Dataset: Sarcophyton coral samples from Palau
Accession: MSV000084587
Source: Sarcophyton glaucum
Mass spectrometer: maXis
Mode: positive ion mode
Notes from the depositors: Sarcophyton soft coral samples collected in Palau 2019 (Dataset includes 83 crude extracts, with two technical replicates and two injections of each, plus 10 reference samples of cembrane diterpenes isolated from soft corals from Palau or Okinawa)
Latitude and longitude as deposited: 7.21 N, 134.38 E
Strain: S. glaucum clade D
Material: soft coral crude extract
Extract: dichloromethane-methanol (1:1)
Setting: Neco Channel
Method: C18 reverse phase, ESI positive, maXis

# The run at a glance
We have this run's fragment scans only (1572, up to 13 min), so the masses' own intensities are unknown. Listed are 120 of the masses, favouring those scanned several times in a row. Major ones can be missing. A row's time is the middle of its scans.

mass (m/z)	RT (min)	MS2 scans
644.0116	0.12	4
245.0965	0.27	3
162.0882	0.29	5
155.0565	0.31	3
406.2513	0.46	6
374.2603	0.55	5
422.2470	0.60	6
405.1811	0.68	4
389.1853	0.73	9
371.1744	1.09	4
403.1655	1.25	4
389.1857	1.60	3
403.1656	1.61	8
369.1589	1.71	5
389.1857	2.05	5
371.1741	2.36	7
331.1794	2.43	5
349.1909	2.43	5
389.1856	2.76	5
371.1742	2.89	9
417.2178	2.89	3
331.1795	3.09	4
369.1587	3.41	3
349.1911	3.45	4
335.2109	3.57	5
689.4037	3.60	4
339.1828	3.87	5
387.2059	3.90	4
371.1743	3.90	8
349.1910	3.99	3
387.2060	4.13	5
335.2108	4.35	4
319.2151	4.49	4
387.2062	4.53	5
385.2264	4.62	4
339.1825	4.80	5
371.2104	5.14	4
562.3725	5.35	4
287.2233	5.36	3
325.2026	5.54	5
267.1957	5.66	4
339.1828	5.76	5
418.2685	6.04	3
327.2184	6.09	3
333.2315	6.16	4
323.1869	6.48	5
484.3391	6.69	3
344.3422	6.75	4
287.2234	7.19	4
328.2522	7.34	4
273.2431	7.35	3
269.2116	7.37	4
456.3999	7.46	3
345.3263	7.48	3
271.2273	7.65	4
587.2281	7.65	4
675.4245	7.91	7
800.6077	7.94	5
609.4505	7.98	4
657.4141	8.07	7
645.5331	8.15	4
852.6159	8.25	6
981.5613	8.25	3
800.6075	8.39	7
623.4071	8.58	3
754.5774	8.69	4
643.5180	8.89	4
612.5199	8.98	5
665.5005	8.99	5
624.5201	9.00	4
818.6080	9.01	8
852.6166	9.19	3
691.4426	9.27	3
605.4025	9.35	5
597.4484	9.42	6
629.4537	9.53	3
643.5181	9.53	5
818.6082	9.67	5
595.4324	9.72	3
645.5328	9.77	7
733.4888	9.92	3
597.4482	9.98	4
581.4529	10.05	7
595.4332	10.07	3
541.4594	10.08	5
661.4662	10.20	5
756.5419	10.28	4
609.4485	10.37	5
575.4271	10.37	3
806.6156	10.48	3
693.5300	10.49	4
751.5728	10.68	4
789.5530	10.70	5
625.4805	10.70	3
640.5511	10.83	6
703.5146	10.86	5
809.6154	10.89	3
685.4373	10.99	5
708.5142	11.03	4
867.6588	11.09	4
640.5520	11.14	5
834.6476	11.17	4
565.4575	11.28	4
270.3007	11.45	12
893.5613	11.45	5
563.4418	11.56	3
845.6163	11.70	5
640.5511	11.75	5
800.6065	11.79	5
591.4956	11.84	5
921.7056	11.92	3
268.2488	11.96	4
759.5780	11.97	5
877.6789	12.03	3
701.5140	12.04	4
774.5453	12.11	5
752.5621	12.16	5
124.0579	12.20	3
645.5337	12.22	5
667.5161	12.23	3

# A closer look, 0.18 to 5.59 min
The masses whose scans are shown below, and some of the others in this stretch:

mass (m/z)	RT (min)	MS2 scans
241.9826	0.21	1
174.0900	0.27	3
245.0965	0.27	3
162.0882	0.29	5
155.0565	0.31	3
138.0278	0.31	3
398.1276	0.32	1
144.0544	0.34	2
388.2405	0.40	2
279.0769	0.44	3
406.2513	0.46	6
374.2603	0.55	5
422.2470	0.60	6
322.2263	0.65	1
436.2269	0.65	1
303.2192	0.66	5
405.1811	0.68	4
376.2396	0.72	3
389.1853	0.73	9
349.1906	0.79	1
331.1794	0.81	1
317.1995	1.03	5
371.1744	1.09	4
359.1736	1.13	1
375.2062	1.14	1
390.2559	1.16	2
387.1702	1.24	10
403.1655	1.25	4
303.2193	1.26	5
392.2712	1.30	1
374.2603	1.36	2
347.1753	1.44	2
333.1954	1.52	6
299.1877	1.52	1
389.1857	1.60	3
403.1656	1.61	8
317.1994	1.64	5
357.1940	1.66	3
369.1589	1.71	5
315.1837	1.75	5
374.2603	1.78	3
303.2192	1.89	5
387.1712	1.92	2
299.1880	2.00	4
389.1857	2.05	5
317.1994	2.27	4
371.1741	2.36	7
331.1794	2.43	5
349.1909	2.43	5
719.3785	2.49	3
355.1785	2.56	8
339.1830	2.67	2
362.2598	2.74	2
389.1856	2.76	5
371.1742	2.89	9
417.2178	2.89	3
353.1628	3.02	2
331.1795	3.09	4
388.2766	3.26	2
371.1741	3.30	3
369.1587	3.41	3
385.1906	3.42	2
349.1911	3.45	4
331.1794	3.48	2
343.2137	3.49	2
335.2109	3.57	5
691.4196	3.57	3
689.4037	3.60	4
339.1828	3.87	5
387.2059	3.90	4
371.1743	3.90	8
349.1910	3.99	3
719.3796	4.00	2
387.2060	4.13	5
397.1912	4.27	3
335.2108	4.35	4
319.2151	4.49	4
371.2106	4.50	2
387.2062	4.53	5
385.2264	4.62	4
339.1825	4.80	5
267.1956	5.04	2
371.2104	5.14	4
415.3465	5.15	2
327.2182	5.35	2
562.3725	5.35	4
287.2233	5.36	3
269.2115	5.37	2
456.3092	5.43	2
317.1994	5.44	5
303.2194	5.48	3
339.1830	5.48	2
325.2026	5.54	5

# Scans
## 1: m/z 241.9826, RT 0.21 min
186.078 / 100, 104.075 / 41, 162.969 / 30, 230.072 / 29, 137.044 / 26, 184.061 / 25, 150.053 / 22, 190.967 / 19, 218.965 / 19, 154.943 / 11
Likely inorganic or metal-containing ion. This scan alone may not settle the call. (p = 0.75)

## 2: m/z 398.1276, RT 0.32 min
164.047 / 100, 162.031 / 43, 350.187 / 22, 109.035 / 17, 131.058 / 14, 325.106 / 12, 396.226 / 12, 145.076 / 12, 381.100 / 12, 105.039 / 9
Losses from the precursor: NH3 to 381.100. Fragments with one fitting formula: 145.076 C9H9N2+.

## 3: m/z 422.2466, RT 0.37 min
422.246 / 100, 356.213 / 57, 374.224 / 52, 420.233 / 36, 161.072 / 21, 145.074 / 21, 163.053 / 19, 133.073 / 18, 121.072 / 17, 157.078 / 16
Not annotated.

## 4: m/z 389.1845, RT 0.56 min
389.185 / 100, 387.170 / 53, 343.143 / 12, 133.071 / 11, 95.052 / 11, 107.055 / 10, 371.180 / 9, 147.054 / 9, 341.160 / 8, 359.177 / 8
Losses from the precursor: C2H6O to 343.143.

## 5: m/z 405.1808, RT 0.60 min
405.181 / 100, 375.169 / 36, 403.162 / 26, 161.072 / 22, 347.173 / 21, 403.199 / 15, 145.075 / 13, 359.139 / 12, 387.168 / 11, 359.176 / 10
Tentative composition C24H25N2O4+. This scan alone may not settle the call.

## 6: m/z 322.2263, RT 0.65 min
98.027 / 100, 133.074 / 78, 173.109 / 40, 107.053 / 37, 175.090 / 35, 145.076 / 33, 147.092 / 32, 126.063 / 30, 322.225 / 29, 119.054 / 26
Fragments with one fitting formula: 145.076 C9H9N2+.

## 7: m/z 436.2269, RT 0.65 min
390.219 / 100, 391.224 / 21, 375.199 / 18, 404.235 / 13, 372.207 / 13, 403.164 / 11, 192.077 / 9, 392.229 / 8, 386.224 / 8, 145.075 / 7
[M+H]+ of C23H34NO5P; best candidate, uncertain: Fosinoprilat, O=C(O)C1CC(C2CCCCC2)CN1C(=O)CP(=O)(O)CCCCc1ccccc1. This scan alone may not settle the call. (p = 0.66).
Peak assignments:
390.219: C22H33NO3P+ loss of CH2O2
372.207: C19H33O5P+•
192.077: C7H15NO3P+
Possible structures for C23H34NO5P [M+H]+ (probability):
Fosinoprilat, O=C(O)C1CC(C2CCCCC2)CN1C(=O)CP(=O)(O)CCCCc1ccccc1 0.66
none of these 0.34

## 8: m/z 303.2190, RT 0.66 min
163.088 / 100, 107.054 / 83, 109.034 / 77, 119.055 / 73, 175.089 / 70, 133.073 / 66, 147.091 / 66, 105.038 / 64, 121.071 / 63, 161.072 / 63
Not annotated.

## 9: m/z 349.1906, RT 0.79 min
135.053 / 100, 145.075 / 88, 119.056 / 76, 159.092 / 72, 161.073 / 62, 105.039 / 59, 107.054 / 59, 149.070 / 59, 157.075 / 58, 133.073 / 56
Tentative composition C22H25N2O2+. Another ion of the same compound would help confirm this. Much of the strong signal is not assigned to this ion.

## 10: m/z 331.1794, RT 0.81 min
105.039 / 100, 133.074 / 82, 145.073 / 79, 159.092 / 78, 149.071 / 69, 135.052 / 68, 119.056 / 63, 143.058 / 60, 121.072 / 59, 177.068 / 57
Unassigned.

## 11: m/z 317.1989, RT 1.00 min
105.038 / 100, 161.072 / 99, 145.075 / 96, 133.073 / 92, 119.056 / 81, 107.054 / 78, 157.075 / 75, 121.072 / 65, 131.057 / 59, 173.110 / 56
Unknown.

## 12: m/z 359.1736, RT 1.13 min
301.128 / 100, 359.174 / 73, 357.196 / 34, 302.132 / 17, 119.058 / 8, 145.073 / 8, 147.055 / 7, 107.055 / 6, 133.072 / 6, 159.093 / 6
Likely metal adduct ion. (p = 0.56)

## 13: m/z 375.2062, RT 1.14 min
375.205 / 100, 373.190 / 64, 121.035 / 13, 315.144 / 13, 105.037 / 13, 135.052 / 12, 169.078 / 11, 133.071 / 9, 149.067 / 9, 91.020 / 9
Tentative composition C24H27N2O2+. This scan alone may not settle the call.

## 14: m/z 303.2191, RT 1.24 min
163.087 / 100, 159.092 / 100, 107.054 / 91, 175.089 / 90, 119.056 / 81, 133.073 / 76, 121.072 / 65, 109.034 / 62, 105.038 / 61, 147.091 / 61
Unassigned.

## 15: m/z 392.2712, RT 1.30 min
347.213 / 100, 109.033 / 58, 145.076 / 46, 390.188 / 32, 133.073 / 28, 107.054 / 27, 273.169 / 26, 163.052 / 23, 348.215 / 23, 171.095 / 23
Losses from the precursor: C2H7N to 347.213. Fragments with one fitting formula: 145.076 C9H9N2+.

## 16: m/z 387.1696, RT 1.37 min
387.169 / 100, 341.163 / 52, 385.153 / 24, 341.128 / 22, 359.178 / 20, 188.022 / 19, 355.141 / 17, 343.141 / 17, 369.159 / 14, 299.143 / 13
Losses from the precursor: H2O to 369.159, CH2O2 to 341.163.

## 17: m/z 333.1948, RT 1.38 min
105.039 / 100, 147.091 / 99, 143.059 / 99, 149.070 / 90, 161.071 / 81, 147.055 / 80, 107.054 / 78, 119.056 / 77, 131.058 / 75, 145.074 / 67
Unknown.

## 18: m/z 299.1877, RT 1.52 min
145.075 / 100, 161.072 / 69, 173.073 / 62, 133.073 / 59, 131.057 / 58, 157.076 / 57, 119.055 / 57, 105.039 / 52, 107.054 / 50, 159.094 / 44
No annotation.

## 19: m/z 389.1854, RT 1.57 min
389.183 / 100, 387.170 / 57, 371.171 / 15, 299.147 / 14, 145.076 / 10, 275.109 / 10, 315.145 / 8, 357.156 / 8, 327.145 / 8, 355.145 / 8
Fragments with one fitting formula: 145.076 C9H9N2+.

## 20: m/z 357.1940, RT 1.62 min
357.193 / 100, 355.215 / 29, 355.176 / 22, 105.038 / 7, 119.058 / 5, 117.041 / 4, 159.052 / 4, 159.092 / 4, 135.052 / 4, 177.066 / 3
Unassigned.

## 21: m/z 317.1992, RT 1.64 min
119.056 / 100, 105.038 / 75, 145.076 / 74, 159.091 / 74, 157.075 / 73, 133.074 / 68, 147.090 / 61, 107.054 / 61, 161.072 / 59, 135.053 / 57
Fragments with one fitting formula: 145.076 C9H9N2+.

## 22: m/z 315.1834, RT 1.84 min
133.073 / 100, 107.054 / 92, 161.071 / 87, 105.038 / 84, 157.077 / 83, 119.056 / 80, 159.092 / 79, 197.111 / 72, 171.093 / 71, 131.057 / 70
Not annotated.

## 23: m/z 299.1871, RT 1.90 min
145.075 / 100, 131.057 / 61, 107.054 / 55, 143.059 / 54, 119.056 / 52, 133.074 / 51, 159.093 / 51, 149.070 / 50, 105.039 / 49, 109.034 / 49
Unknown.

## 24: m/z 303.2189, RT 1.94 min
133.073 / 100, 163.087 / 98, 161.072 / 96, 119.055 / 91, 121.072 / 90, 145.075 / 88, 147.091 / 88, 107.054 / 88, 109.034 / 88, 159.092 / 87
No annotation.

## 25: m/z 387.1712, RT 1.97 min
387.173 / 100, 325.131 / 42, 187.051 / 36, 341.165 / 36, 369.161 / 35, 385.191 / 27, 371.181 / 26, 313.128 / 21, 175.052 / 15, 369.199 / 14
Candidate ion formulas, none certain: C21H24FN2O4+, score 0.42. Losses from the precursor: H2O to 369.161, CH2O2 to 341.165.

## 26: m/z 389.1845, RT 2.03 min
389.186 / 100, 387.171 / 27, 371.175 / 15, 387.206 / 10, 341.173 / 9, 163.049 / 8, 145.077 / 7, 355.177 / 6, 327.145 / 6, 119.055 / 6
Fragments with one fitting formula: 145.077 C9H9N2+.

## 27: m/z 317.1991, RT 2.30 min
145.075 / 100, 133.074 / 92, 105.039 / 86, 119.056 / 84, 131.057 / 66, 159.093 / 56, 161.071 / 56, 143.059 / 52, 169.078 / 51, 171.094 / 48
Unknown.

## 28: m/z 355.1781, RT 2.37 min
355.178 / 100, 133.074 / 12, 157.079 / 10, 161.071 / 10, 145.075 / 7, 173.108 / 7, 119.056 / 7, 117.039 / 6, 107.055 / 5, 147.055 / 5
No confident match or formula.

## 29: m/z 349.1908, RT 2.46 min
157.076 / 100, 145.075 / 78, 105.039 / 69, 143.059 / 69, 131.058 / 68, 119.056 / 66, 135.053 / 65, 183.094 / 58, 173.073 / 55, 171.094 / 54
No annotation.

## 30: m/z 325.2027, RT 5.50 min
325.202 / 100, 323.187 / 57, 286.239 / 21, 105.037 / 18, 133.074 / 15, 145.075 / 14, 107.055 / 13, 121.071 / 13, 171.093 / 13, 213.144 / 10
No annotation.

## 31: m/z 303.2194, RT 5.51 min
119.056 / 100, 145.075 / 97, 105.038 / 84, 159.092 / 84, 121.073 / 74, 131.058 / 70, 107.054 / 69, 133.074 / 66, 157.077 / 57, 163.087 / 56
No confident match or formula.

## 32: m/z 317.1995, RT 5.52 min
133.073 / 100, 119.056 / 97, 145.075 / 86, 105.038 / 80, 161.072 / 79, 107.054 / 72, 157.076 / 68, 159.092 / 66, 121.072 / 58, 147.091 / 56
No annotation.

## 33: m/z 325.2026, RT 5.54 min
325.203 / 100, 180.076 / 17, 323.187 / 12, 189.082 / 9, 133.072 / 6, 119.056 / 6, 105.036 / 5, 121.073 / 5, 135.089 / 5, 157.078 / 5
Tentative composition C18H29O5+. May be an in-source fragment.

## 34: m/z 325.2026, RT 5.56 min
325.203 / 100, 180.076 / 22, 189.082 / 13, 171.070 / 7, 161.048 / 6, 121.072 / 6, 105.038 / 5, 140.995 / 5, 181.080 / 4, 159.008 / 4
Not annotated.

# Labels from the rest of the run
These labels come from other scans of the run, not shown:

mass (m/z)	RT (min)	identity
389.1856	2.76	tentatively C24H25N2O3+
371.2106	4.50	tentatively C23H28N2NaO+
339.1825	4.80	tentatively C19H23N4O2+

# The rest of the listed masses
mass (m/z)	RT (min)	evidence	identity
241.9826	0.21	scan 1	probably an inorganic or metal-containing ion
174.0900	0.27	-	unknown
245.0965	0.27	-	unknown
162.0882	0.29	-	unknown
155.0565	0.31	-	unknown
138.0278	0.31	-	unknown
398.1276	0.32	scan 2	unknown
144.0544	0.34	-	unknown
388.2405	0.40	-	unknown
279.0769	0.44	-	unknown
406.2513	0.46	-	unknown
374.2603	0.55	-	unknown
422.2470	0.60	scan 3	unknown
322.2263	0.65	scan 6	unknown
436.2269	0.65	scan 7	tentatively Fosinoprilat, C23H34NO5P [M+H]+
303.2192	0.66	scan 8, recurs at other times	unknown (perhaps background, or a peak's tail)
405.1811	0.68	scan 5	tentatively C24H25N2O4+
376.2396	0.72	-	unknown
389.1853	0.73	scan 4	unknown
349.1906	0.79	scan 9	tentatively C22H25N2O2+ (the spectrum may be mixed)
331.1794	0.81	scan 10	unknown
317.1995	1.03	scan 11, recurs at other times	unknown (perhaps background, or a peak's tail)
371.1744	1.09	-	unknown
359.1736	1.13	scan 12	probably a metal adduct ion
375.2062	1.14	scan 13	tentatively C24H27N2O2+
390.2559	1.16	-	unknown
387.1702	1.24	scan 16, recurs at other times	unknown (perhaps background, or a peak's tail)
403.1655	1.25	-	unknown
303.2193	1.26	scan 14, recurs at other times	unknown (perhaps background, or a peak's tail)
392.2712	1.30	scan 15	unknown
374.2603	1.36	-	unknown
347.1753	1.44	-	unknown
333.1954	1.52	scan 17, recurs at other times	unknown (perhaps background, or a peak's tail)
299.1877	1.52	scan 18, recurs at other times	unknown (perhaps background, or a peak's tail)
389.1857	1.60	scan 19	unknown
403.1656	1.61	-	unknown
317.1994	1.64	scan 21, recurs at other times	unknown (perhaps background, or a peak's tail)
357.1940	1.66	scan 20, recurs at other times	unknown (perhaps background, or a peak's tail)
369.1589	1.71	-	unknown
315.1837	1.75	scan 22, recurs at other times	unknown (perhaps background, or a peak's tail)
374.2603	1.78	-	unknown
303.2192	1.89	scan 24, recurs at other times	unknown (perhaps background, or a peak's tail)
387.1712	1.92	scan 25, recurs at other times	unknown (perhaps background, or a peak's tail)
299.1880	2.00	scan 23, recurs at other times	unknown (perhaps background, or a peak's tail)
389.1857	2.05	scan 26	unknown
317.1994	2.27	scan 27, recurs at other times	unknown (perhaps background, or a peak's tail)
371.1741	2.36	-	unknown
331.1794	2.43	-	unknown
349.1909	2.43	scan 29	unknown
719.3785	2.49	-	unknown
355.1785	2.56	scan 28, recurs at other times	unknown (perhaps background, or a peak's tail)
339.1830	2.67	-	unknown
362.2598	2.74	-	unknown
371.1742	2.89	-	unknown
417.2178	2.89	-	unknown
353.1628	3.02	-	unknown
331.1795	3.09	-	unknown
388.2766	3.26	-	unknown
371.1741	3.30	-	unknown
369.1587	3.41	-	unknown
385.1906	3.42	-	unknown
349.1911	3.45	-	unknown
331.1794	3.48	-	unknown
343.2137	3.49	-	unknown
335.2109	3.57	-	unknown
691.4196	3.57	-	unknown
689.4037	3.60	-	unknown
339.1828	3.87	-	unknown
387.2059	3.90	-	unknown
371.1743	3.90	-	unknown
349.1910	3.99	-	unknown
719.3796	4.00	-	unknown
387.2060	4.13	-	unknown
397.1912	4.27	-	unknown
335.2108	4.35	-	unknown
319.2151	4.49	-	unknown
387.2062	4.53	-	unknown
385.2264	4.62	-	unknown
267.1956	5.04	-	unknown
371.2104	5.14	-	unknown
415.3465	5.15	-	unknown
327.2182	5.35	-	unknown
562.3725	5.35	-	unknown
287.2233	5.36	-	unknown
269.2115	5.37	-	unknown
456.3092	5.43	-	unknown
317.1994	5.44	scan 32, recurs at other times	unknown (perhaps background, or a peak's tail)
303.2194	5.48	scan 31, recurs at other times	unknown (perhaps background, or a peak's tail)
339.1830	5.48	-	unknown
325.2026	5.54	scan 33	tentatively C18H29O5+